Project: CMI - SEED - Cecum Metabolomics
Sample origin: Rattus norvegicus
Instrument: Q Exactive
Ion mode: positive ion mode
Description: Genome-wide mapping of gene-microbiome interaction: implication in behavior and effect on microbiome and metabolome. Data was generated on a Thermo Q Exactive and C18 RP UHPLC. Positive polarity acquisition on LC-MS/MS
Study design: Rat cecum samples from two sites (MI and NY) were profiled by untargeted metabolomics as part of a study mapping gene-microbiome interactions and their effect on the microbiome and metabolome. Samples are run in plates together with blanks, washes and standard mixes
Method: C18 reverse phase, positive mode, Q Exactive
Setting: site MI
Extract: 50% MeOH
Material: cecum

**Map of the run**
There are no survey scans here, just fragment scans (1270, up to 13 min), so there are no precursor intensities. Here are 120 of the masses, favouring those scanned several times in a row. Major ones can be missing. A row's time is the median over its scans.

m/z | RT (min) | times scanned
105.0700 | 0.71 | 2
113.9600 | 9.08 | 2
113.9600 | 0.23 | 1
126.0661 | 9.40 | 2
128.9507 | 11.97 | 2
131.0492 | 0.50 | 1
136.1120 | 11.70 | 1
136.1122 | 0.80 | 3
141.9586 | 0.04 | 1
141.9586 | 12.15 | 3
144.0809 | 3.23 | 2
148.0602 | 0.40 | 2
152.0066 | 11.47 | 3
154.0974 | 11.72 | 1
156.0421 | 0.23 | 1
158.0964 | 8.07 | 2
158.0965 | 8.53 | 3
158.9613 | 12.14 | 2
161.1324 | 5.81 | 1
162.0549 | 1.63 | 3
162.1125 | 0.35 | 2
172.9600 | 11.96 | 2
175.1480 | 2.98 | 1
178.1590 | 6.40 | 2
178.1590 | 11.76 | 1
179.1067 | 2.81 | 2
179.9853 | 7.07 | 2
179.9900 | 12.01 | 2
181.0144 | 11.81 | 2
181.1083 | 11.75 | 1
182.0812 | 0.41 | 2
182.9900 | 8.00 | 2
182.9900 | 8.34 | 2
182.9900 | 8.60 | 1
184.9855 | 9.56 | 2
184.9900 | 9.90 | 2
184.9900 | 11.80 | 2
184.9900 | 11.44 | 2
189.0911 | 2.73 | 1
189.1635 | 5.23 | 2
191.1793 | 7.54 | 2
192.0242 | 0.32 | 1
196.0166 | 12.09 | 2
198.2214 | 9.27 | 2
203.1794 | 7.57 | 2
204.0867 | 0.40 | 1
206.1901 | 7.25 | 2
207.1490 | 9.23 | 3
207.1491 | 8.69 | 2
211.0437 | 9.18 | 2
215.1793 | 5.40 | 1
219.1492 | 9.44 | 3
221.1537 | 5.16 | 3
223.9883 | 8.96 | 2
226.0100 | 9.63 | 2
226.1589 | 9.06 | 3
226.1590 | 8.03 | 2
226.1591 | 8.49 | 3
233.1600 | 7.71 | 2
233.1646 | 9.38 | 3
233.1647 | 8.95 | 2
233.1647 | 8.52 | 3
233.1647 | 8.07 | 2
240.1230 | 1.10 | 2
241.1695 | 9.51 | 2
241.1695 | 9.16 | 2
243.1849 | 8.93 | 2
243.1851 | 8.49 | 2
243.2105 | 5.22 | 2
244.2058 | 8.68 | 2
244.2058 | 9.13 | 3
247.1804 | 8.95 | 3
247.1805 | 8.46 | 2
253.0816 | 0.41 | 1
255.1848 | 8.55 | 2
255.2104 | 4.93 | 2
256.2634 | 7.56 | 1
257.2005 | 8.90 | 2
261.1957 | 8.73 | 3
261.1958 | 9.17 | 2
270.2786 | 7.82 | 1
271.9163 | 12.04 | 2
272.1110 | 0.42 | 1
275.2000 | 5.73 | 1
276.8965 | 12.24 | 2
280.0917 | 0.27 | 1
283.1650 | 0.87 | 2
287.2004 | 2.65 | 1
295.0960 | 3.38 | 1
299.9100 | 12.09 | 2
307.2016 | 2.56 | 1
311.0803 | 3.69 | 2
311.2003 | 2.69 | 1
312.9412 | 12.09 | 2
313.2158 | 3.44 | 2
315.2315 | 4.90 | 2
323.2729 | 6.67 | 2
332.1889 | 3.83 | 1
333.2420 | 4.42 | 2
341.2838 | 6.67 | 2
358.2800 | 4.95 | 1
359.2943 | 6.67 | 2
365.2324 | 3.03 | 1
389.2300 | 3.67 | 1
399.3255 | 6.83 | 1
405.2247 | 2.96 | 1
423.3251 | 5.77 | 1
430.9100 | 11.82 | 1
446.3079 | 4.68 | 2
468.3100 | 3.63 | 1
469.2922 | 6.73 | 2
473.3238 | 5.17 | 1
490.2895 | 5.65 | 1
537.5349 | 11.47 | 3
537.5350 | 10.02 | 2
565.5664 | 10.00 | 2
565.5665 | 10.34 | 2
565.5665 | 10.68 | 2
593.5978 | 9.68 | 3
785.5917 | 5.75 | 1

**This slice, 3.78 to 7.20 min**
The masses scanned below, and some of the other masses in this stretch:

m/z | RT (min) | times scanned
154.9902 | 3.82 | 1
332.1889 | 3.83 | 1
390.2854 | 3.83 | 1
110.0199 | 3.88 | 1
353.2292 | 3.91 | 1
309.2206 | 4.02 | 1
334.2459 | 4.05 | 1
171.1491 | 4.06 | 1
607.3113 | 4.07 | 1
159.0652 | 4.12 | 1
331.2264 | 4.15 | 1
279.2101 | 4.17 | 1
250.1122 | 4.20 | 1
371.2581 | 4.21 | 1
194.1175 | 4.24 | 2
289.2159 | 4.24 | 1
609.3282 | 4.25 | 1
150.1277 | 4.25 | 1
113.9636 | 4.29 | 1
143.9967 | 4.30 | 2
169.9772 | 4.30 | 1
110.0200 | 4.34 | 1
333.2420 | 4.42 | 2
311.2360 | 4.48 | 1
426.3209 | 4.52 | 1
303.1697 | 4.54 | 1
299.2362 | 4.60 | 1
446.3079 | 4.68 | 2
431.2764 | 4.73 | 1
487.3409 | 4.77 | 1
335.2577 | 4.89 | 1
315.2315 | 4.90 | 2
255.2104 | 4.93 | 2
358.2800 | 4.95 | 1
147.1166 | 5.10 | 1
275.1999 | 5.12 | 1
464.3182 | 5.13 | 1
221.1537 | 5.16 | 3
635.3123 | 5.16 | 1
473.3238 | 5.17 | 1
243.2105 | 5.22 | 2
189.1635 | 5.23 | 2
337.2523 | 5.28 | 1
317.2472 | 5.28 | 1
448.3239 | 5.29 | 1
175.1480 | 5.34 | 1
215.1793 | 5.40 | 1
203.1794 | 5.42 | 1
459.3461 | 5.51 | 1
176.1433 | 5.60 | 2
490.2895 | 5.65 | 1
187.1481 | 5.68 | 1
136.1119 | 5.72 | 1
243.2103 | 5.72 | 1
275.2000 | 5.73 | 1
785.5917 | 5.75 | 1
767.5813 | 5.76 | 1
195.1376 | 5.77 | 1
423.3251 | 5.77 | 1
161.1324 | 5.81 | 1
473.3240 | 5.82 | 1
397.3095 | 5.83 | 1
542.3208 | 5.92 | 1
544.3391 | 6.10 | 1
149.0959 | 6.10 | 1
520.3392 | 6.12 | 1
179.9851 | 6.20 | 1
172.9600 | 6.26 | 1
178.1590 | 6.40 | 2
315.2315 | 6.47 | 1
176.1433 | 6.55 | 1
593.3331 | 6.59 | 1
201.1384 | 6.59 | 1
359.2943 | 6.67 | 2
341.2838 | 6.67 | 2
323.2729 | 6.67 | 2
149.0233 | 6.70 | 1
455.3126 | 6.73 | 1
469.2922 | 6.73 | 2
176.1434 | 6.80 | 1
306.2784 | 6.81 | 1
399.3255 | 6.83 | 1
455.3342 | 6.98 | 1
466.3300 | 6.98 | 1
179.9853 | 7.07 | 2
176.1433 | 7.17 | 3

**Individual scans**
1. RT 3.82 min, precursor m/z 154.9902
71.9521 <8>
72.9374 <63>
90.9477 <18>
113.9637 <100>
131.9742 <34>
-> Reads as inorganic or metal-containing ion. (p = 0.80)

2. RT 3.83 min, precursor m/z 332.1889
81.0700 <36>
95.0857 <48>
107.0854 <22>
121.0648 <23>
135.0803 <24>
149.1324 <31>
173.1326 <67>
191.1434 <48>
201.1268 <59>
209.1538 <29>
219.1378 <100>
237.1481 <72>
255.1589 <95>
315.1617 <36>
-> Ion formula C16H30NO4S+; adduct and structure open. (p = 0.90).
Peaks: m/z 81.0700 C6H9+ | m/z 95.0857 C7H11+ | m/z 107.0854 C8H11+ | m/z 121.0648 C8H9O+ | m/z 135.0803 C9H11O+ | m/z 149.1324 C11H17+ (loss of C5H13NO4S) | m/z 173.1326 C13H17+ | m/z 191.1434 C13H19O+ | m/z 201.1268 C14H17O+ | m/z 209.1538 C13H21O2+ (loss of C3H9NO2S) | m/z 219.1378 C14H19O2+ | m/z 237.1481 C14H21O3+ | m/z 255.1589 C14H23O4+ (loss of C2H7NS) | m/z 315.1617 C16H27O4S+ (loss of NH3)

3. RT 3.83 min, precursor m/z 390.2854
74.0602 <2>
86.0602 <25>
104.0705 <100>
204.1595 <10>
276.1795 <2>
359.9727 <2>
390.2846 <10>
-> Tentative composition C20H40NO6+. This scan alone may not settle the call. (p = 0.79).
Peaks: m/z 86.0602 C4H8NO+ | m/z 104.0705 C4H10NO2+ | m/z 204.1595 C10H22NO3+ (loss of C10H18O3) | m/z 390.2846 C20H40NO6+ precursor

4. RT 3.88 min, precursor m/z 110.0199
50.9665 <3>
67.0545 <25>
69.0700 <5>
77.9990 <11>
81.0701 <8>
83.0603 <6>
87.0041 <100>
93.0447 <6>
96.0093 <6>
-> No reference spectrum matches. Formula: undetermined.

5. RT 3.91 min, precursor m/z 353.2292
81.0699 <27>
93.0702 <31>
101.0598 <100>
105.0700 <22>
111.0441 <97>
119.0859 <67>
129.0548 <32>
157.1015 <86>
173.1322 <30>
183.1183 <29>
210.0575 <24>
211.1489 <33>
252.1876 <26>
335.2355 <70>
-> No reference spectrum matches. Formula: undetermined. Low-mass fragments fit 173.1322 C13H17+, 157.1015 C12H13+, 129.0548 C6H9O3+, 119.0859 C9H11+, 111.0441 C6H7O2+, 105.0700 C8H9+, 101.0598 C5H9O2+, 93.0702 C7H9+, 81.0699 C6H9+.

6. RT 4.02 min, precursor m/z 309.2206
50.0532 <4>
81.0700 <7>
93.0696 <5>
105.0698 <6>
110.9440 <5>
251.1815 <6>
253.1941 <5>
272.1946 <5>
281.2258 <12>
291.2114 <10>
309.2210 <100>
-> Tentative composition C22H29O+. (p = 0.74).
Peaks: m/z 81.0700 C6H9+ | m/z 93.0696 C7H9+ | m/z 105.0698 C8H9+ | m/z 253.1941 C19H25+ (loss of C3H4O) | m/z 281.2258 C21H29+ (loss of CO) | m/z 291.2114 C22H27+ (loss of H2O) | m/z 309.2210 C22H29O+ precursor

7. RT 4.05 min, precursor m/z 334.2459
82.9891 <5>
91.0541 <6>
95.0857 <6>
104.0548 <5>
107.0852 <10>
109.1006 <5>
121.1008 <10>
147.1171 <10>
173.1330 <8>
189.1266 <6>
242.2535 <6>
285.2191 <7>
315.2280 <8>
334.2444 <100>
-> Tentative composition C21H33O3+. The selected precursor is its M+1 isotope peak. (p = 0.64)

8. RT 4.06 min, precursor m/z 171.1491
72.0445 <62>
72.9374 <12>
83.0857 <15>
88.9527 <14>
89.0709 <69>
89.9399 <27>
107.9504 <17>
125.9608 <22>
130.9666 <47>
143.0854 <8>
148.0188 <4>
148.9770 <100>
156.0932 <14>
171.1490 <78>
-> Tentative composition C9H19N2O+.

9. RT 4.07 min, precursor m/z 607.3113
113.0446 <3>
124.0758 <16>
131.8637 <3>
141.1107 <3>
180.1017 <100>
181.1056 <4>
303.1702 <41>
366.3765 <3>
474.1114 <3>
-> Ion C33H43N4O7+, likely [M+H]+ of C33H42N4O7; structure open. (p = 0.71).
Peaks: m/z 124.0758 C7H10NO+ | m/z 180.1017 C10H14NO2+ | m/z 303.1702 C17H23N2O3+

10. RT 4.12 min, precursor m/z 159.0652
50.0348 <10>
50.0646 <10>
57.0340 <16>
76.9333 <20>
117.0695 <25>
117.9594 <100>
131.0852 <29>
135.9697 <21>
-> Tentative composition C7H11O4+. This scan alone may not settle the call.

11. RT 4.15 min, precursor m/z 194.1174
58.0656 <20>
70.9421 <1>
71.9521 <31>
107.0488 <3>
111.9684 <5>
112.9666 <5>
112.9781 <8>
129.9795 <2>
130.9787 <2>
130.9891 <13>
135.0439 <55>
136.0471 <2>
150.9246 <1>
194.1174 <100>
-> Ion C11H16NO2+, likely [M]+ of C11H16NO2; structure open. (p = 0.81).
Peaks: m/z 58.0656 C3H8N+ (loss of C8H8O2) | m/z 107.0488 C7H7O+ (loss of C4H9NO) | m/z 135.0439 C8H7O2+ (loss of C3H9N) | m/z 194.1174 C11H16NO2+ precursor
Structure candidates for C11H16NO2 [M]+, most likely first: (4-carboxyphenyl)methyl-trimethylazanium, C[N+](C)(C)Cc1ccc(C(=O)O)cc1: 0.48 | (3-carboxyphenyl)methyl-trimethylazanium, C[N+](C)(C)Cc1cccc(C(=O)O)c1: 0.03 | none of these: 0.49

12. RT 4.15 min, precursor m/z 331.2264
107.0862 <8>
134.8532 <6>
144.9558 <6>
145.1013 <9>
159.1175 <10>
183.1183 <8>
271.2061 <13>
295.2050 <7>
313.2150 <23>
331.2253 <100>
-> Ion formula C21H31O3+; adduct and structure open. (p = 0.98).
Peaks: m/z 107.0862 C8H11+ | m/z 145.1013 C11H13+ (loss of C10H18O3) | m/z 159.1175 C12H15+ (loss of C9H16O3) | m/z 271.2061 C19H27O+ (loss of C2H4O2) | m/z 295.2050 C21H27O+ (loss of 2 H2O) | m/z 313.2150 C21H29O2+ (loss of H2O) | m/z 331.2253 C21H31O3+ precursor
Structure candidates, most likely first: 16,17-Epoxypregnenolone, CC(=O)C12OC1CC1C3CC=C4CC(O)CCC4(C)C3CCC12C as [M+H]+: 0.20 | CC(=O)C1(O)CCC2C3CCC4CC(O)CCC4(C)C3C(=O)CC21C as [M+H-H2O]+: 0.07 | CC12CCC3C4CCC(=O)CC4CCC3C1CCC21CCC(=O)O1 as [M+H]+: 0.07 | CC(=O)C12CC3C4CC=C5CC(O)CCC5(C)C4CCC3(C)C1O2 as [M+H]+: 0.05 | hydroxyprogesterone, CC(=O)C1(O)CCC2C3CCC4=CC(=O)CCC4(C)C3CCC21C as [M+H]+: 0.05 | none of these: 0.56

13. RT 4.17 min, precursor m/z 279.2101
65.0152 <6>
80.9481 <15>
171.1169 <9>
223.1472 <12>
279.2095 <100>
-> Tentative composition C21H27+. This scan alone may not settle the call. (p = 0.70).
Peaks: m/z 171.1169 C13H15+ (loss of C8H12) | m/z 223.1472 C17H19+ (loss of C4H8) | m/z 279.2095 C21H27+ precursor

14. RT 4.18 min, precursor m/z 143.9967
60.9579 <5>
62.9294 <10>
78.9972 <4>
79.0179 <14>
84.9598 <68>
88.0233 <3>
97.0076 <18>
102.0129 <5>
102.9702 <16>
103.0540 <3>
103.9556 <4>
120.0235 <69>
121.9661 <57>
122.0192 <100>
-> Reads as inorganic or metal-containing ion. This scan alone may not settle the call. (p = 0.78)

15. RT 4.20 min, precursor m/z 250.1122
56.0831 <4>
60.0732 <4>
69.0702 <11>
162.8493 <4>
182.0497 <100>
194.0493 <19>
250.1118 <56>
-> [M+H]+ of C11H15N5S; best candidate, uncertain: N-(3-methylbut-2-enyl)-2-methylsulfanyl-7H-purin-6-amine, CSc1nc(NCC=C(C)C)c2[nH]cnc2n1. (p = 0.61).
Peaks: m/z 69.0702 C5H9+ (loss of C6H7N5S) | m/z 182.0497 C6H8N5S+ (loss of C5H8) | m/z 194.0493 C7H8N5S+ (loss of C4H8) | m/z 250.1118 C11H16N5S+ precursor
Structure candidates for C11H15N5S [M+H]+, most likely first: N-(3-methylbut-2-enyl)-2-methylsulfanyl-7H-purin-6-amine, CSc1nc(NCC=C(C)C)c2[nH]cnc2n1: 0.61 | none of these: 0.39

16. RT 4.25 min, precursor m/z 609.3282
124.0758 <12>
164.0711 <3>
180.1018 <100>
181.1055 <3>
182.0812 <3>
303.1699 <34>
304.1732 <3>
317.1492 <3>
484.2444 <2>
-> Tentative composition C33H45N4O7+. (p = 0.87).
Peaks: m/z 124.0758 C7H10NO+ | m/z 180.1018 C10H14NO2+ | m/z 303.1699 C17H23N2O3+

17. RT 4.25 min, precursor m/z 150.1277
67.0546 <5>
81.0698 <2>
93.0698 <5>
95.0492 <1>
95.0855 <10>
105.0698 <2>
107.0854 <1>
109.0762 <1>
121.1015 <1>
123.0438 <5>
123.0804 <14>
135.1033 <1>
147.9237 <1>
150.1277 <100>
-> Ion formula C10H16N+; adduct and structure open. Possibly formed in the source. (p = 0.96).
Peaks: m/z 67.0546 C5H7+ (loss of C5H9N) | m/z 81.0698 C6H9+ (loss of C4H7N) | m/z 93.0698 C7H9+ (loss of C3H7N) | m/z 95.0855 C7H11+ (loss of C3H5N) | m/z 105.0698 C8H9+ (loss of C2H7N) | m/z 107.0854 C8H11+ (loss of C2H5N) | m/z 121.1015 C9H13+ (loss of CH3N) | m/z 135.1033 C9H13N+• | m/z 150.1277 C10H16N+ precursor

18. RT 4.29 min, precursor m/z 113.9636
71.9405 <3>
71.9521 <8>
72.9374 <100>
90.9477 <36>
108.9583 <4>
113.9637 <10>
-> Reads as inorganic or metal-containing ion. (p = 0.80)

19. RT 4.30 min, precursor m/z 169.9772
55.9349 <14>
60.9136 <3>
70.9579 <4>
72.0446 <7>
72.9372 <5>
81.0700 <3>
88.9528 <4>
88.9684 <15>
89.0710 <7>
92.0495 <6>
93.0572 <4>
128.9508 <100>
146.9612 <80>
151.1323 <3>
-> Reads as inorganic or metal-containing ion. (p = 0.80)

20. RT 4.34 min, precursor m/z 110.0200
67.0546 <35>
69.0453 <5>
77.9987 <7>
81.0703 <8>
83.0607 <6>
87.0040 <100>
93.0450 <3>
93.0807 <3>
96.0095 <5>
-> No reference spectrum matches. Formula: undetermined.

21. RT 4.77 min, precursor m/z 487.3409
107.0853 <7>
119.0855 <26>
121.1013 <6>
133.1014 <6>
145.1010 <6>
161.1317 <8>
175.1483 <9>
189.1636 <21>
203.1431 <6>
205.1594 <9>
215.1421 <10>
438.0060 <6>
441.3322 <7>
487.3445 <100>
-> Ion formula C30H47O5+; adduct and structure open. (p = 0.99).
Peaks: m/z 107.0853 C8H11+ | m/z 119.0855 C9H11+ | m/z 121.1013 C9H13+ | m/z 133.1014 C10H13+ | m/z 145.1010 C11H13+ | m/z 161.1317 C12H17+ | m/z 175.1483 C13H19+ | m/z 189.1636 C14H21+ | m/z 203.1431 C14H19O+ | m/z 205.1594 C14H21O+ | m/z 215.1421 C15H19O+ | m/z 487.3445 C30H47O5+ precursor
Structure candidates for C30H46O5 [M+H]+, most likely first: CC1C(=O)CC2(C(=O)O)CCC3(C)C(=CCC4C5(C)CC(O)C(O)C(C)(C)C5CCC43C)C2C1C: 0.18 | CC1CCCC2(C(=O)O)CCC3(C)C(=CCC4C5(C)CC(O)C6OCOCC6(C)C5CCC43C)C12: 0.03 | CC1(C)CCC2(C(=O)O)CCC3(C)C(=CC(=O)C4C5(C)CCC(O)C(C)(C)C5C(O)CC43C)C2C1: 0.03 | CC1(C(=O)O)CCC2(C)CCC3(C)C(=CC(=O)C4C5(C)CCC(O)C(C)(C)C5C(O)CC43C)C2C1: 0.03 | none of these: 0.73

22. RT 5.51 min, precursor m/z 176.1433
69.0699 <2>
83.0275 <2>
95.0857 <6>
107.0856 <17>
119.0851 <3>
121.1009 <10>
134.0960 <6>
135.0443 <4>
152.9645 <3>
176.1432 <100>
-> Ion formula C12H18N+; adduct and structure open. (p = 0.99).
Peaks: m/z 69.0699 C5H9+ (loss of C7H9N) | m/z 95.0857 C7H11+ (loss of C5H7N) | m/z 107.0856 C8H11+ (loss of C4H7N) | m/z 119.0851 C9H11+ (loss of C3H7N) | m/z 121.1009 C9H13+ (loss of C3H5N) | m/z 134.0960 C9H12N+ (loss of C3H6) | m/z 176.1432 C12H18N+ precursor

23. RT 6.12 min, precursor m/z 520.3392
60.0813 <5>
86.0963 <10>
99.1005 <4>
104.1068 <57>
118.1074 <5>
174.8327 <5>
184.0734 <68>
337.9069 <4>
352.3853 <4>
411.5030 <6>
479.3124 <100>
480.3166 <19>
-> Ion formula C26H51NO7P+; adduct and structure open. (p = 0.95).
Peaks: m/z 60.0813 C3H10N+ | m/z 86.0963 C5H12N+ | m/z 104.1068 C5H14NO+ | m/z 184.0734 C5H15NO4P+ | m/z 479.3124 C24H48O7P+ (loss of C2H3N)

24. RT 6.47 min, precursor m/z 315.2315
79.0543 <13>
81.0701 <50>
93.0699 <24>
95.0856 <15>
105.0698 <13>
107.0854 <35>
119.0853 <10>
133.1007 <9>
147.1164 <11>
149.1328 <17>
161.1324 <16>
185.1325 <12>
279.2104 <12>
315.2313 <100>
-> Ion formula C21H31O2+; adduct and structure open. (p = 1.00). Class: Steroids and steroid derivatives.
Peaks: m/z 79.0543 C6H7+ | m/z 81.0701 C6H9+ | m/z 93.0699 C7H9+ | m/z 95.0856 C7H11+ | m/z 105.0698 C8H9+ | m/z 107.0854 C8H11+ | m/z 119.0853 C9H11+ (loss of C12H20O2) | m/z 133.1007 C10H13+ (loss of C11H18O2) | m/z 147.1164 C11H15+ (loss of C10H16O2) | m/z 149.1328 C11H17+ (loss of C10H14O2) | m/z 161.1324 C12H17+ (loss of C9H14O2) | m/z 185.1325 C14H17+ (loss of C7H14O2) | m/z 279.2104 C21H27+ (loss of 2 H2O) | m/z 315.2313 C21H31O2+ precursor

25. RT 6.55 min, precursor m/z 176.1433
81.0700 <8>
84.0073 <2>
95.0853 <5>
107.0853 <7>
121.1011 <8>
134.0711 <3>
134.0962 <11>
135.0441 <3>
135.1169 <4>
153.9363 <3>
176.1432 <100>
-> Ion formula C12H18N+; adduct and structure open. (p = 0.99).
Peaks: m/z 81.0700 C6H9+ (loss of C6H9N) | m/z 95.0853 C7H11+ (loss of C5H7N) | m/z 107.0853 C8H11+ (loss of C4H7N) | m/z 121.1011 C9H13+ (loss of C3H5N) | m/z 134.0962 C9H12N+ (loss of C3H6) | m/z 135.1169 C10H15+ (loss of C2H3N) | m/z 176.1432 C12H18N+ precursor

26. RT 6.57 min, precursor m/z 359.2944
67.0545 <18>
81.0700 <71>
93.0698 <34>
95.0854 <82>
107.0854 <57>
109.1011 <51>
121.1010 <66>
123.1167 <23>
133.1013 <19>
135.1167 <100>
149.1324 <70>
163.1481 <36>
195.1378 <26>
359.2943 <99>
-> [M+H-H2O]+, C24H40O3, CC(CCC(=O)O)C1CCC2C3CCC4CC(O)CCC4(C)C3CCC12C, Lithocholic acid [level 2] Stereochemistry is not determined. Compound class: Lipids and lipid-like molecules / Steroids and steroid derivatives.
Peaks: m/z 67.0545 C5H7+ | m/z 81.0700 C6H9+ | m/z 93.0698 C7H9+ | m/z 95.0854 C7H11+ | m/z 107.0854 C8H11+ | m/z 109.1011 C8H13+ | m/z 121.1010 C9H13+ | m/z 123.1167 C9H15+ | m/z 133.1013 C10H13+ | m/z 135.1167 C10H15+ | m/z 149.1324 C11H17+ | m/z 163.1481 C12H19+ (loss of C12H20O2) | m/z 195.1378 C12H19O2+ (loss of C12H20) | m/z 359.2943 C24H39O2+ precursor

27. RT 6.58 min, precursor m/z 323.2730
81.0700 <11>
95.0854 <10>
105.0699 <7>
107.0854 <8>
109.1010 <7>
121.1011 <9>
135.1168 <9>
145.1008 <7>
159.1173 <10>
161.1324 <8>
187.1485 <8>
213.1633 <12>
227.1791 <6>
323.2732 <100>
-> Ion formula C24H35+; adduct and structure open. (p = 0.94).
Peaks: m/z 81.0700 C6H9+ | m/z 95.0854 C7H11+ | m/z 105.0699 C8H9+ | m/z 107.0854 C8H11+ | m/z 109.1010 C8H13+ | m/z 121.1011 C9H13+ | m/z 135.1168 C10H15+ (loss of C14H20) | m/z 145.1008 C11H13+ (loss of C13H22) | m/z 159.1173 C12H15+ (loss of C12H20) | m/z 161.1324 C12H17+ (loss of C12H18) | m/z 187.1485 C14H19+ (loss of C10H16) | m/z 213.1633 C16H21+ (loss of C8H14) | m/z 227.1791 C17H23+ (loss of C7H12) | m/z 323.2732 C24H35+ precursor

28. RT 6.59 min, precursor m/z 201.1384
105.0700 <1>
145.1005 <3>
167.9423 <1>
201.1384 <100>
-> Ion C13H17N2+, likely [M+H]+ of C13H16N2; structure open. (p = 0.90).
Peaks: m/z 105.0700 C8H9+ (loss of C5H8N2) | m/z 145.1005 C11H13+ (loss of C2H4N2) | m/z 201.1384 C13H17N2+ precursor
Structure candidates for C13H16N2 [M+H]+, most likely first: 2-(2,3-dihydro-1H-inden-5-yl)ethyl-methylcyanamide, CN(C#N)CCc1ccc2c(c1)CCC2: 0.11 | N#CCNCc1ccc2c(c1)CCCC2: 0.04 | 2-(1-propan-2-yl-1,3-dihydroisoindol-2-yl)acetonitrile, CC(C)C1c2ccccc2CN1CC#N: 0.03 | none of these: 0.82

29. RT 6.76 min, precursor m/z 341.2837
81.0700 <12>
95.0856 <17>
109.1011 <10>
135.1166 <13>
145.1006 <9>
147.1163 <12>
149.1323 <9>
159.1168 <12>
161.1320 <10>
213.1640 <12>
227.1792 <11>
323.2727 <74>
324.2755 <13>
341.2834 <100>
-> Appears at about the same time as scan 26, and together they fit one molecule, C24H40O3, as [M+H-H2O]+ there and [M+H-2H2O]+ here. So this ion is probably C24H37O+.
Peaks: m/z 81.0700 C6H9+ | m/z 95.0856 C7H11+ | m/z 109.1011 C8H13+ | m/z 135.1166 C10H15+ | m/z 145.1006 C11H13+ (loss of C13H24O) | m/z 147.1163 C11H15+ (loss of C13H22O) | m/z 149.1323 C11H17+ (loss of C13H20O) | m/z 159.1168 C12H15+ (loss of C12H22O) | m/z 161.1320 C12H17+ (loss of C12H20O) | m/z 213.1640 C16H21+ (loss of C8H16O) | m/z 227.1792 C17H23+ (loss of C7H14O) | m/z 323.2727 C24H35+ (loss of H2O) | m/z 341.2834 C24H37O+ precursor
Structure candidates, most likely first: CC(CCC=O)C1CCC2C3CCC4CC(O)CCC4(C)C3=CCC12C as [M+H-H2O]+: 0.04 | CC(=O)CCCC1CCC2C3CC=C4CC(O)CCC4(C)C3CCC12C as [M+H-H2O]+: 0.03 | Lithocholic acid, CC(CCC(=O)O)C1CCC2C3CCC4CC(O)CCC4(C)C3CCC12C as [M+H-2H2O]+: 0.03 | none of these: 0.90

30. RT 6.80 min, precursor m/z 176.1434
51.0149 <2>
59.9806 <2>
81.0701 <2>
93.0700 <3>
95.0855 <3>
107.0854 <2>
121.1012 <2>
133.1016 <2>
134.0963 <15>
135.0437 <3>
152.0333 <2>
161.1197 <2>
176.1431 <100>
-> Ion formula C12H18N+; adduct and structure open. (p = 0.99).
Peaks: m/z 81.0701 C6H9+ (loss of C6H9N) | m/z 93.0700 C7H9+ (loss of C5H9N) | m/z 95.0855 C7H11+ (loss of C5H7N) | m/z 107.0854 C8H11+ (loss of C4H7N) | m/z 121.1012 C9H13+ (loss of C3H5N) | m/z 133.1016 C10H13+ (loss of C2H5N) | m/z 134.0963 C9H12N+ (loss of C3H6) | m/z 161.1197 C11H15N+• | m/z 176.1431 C12H18N+ precursor

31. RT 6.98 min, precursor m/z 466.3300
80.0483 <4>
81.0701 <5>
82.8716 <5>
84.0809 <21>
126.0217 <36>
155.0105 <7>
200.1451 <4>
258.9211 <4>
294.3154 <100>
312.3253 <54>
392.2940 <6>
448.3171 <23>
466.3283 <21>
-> Ion C23H49NO6P+, likely [M+H]+ of C23H48NO6P; structure open. (p = 0.97). Class: Glycerophospholipids.
Peaks: m/z 81.0701 C6H9+ | m/z 84.0809 C5H10N+ | m/z 155.0105 C3H8O5P+ | m/z 294.3154 C20H40N+ (loss of C3H9O6P) | m/z 312.3253 C20H42NO+ (loss of C3H7O5P) | m/z 448.3171 C23H47NO5P+ (loss of H2O) | m/z 466.3283 C23H49NO6P+ precursor
Structure candidates for C23H48NO6P [M+H]+, most likely first: CCCCCCCCC=CCCCCCCCCNCCOP(=O)(O)OCC(O)CO (in silico): 0.15 | none of these: 0.85

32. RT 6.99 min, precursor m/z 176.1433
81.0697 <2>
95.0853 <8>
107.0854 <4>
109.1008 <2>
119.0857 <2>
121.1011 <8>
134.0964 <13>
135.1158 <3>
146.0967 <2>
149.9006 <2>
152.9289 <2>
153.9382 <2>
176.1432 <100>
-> Ion formula C12H18N+; adduct and structure open. (p = 0.99).
Peaks: m/z 81.0697 C6H9+ (loss of C6H9N) | m/z 95.0853 C7H11+ (loss of C5H7N) | m/z 107.0854 C8H11+ (loss of C4H7N) | m/z 109.1008 C8H13+ (loss of C4H5N) | m/z 119.0857 C9H11+ (loss of C3H7N) | m/z 121.1011 C9H13+ (loss of C3H5N) | m/z 134.0964 C9H12N+ (loss of C3H6) | m/z 135.1158 C10H15+ (loss of C2H3N) | m/z 146.0967 C10H12N+ (loss of C2H6) | m/z 176.1432 C12H18N+ precursor

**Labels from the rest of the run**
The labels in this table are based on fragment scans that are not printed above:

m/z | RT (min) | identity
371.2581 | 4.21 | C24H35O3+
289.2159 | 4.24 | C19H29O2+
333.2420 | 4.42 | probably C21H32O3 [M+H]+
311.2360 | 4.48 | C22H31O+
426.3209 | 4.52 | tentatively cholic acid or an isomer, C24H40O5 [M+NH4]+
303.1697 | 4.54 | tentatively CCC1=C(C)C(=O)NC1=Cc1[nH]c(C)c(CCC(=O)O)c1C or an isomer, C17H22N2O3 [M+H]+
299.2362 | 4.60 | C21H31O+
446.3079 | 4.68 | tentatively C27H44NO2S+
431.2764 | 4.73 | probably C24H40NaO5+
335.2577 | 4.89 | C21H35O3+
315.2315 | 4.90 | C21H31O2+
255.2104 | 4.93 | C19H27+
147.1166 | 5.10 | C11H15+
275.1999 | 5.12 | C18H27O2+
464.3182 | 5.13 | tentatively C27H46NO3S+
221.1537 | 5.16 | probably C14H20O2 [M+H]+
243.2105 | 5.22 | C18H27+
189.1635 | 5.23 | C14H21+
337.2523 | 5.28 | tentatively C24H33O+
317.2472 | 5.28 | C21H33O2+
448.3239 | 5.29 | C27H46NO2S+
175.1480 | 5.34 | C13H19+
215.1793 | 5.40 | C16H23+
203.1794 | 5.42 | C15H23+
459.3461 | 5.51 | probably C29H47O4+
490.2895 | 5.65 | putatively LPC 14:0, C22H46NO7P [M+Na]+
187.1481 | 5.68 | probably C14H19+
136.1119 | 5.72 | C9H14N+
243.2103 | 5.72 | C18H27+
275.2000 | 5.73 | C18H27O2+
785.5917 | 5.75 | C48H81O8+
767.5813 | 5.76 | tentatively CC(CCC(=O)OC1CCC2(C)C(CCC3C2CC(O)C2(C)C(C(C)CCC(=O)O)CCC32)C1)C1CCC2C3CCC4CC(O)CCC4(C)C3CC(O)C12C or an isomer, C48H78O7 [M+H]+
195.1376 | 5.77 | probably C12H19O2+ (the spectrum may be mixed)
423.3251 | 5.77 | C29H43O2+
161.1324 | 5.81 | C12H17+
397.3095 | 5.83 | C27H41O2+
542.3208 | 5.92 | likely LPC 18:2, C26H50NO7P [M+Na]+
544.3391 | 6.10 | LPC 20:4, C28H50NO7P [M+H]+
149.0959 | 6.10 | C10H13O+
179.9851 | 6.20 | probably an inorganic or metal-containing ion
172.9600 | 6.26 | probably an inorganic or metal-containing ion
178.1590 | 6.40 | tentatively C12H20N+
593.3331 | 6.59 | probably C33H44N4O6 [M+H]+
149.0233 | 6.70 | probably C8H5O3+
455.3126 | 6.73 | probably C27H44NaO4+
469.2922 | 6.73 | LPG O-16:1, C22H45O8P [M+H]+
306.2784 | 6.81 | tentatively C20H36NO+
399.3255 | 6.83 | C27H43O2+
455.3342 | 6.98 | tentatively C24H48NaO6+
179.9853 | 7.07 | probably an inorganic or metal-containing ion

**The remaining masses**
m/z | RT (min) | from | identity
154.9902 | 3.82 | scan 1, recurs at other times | probably an inorganic or metal-containing ion (perhaps background, or a peak's tail)
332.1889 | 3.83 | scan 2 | C16H30NO4S+
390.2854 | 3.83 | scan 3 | tentatively C20H40NO6+
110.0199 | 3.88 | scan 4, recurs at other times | unknown (perhaps background, or a peak's tail)
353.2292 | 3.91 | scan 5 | unknown
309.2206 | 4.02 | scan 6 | tentatively C22H29O+
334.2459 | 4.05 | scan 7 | perhaps an isotope peak of C21H33O3+
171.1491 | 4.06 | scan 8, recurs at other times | tentatively C9H19N2O+ (perhaps background, or a peak's tail)
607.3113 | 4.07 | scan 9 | probably C33H42N4O7 [M+H]+
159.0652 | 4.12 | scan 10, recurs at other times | tentatively C7H11O4+ (perhaps background, or a peak's tail)
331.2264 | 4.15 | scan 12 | C21H31O3+
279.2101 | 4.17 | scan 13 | tentatively C21H27+
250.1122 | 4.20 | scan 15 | tentatively N-(3-methylbut-2-enyl)-2-methylsulfanyl-7H-purin-6-amine, C11H15N5S [M+H]+
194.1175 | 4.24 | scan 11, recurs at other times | probably C11H16NO2 [M]+ (perhaps background, or a peak's tail)
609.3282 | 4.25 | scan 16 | tentatively C33H45N4O7+
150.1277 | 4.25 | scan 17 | C10H16N+
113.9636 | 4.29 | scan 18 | probably an inorganic or metal-containing ion
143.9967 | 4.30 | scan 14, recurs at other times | probably an inorganic or metal-containing ion (perhaps background, or a peak's tail)
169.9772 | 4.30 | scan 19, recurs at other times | probably an inorganic or metal-containing ion (perhaps background, or a peak's tail)
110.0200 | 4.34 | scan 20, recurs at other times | unknown (perhaps background, or a peak's tail)
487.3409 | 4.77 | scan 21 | C30H47O5+
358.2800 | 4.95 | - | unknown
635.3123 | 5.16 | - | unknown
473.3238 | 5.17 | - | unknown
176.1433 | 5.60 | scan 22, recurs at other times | C12H18N+ (perhaps background, or a peak's tail)
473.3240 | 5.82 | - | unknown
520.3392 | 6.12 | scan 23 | C26H51NO7P+
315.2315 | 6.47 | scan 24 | C21H31O2+
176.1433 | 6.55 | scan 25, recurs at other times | C12H18N+ (perhaps background, or a peak's tail)
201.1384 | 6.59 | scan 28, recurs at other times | probably C13H16N2 [M+H]+ (perhaps background, or a peak's tail)
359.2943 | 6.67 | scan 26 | putatively Lithocholic acid, C24H40O3 [M+H-H2O]+
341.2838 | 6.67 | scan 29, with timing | probably [M+H-2H2O]+ of the molecule that gives 359.2943 (putatively Lithocholic acid)
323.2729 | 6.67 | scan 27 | C24H35+
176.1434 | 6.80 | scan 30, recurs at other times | C12H18N+ (perhaps background, or a peak's tail)
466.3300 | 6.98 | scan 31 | probably C23H48NO6P [M+H]+
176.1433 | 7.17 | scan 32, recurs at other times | C12H18N+ (perhaps background, or a peak's tail)

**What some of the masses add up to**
- At 6.67 min, 2 masses probably come from one molecule, putatively Lithocholic acid (C24H40O3): 359.2943 [M+H-H2O]+ and 341.2838 [M+H-2H2O]+.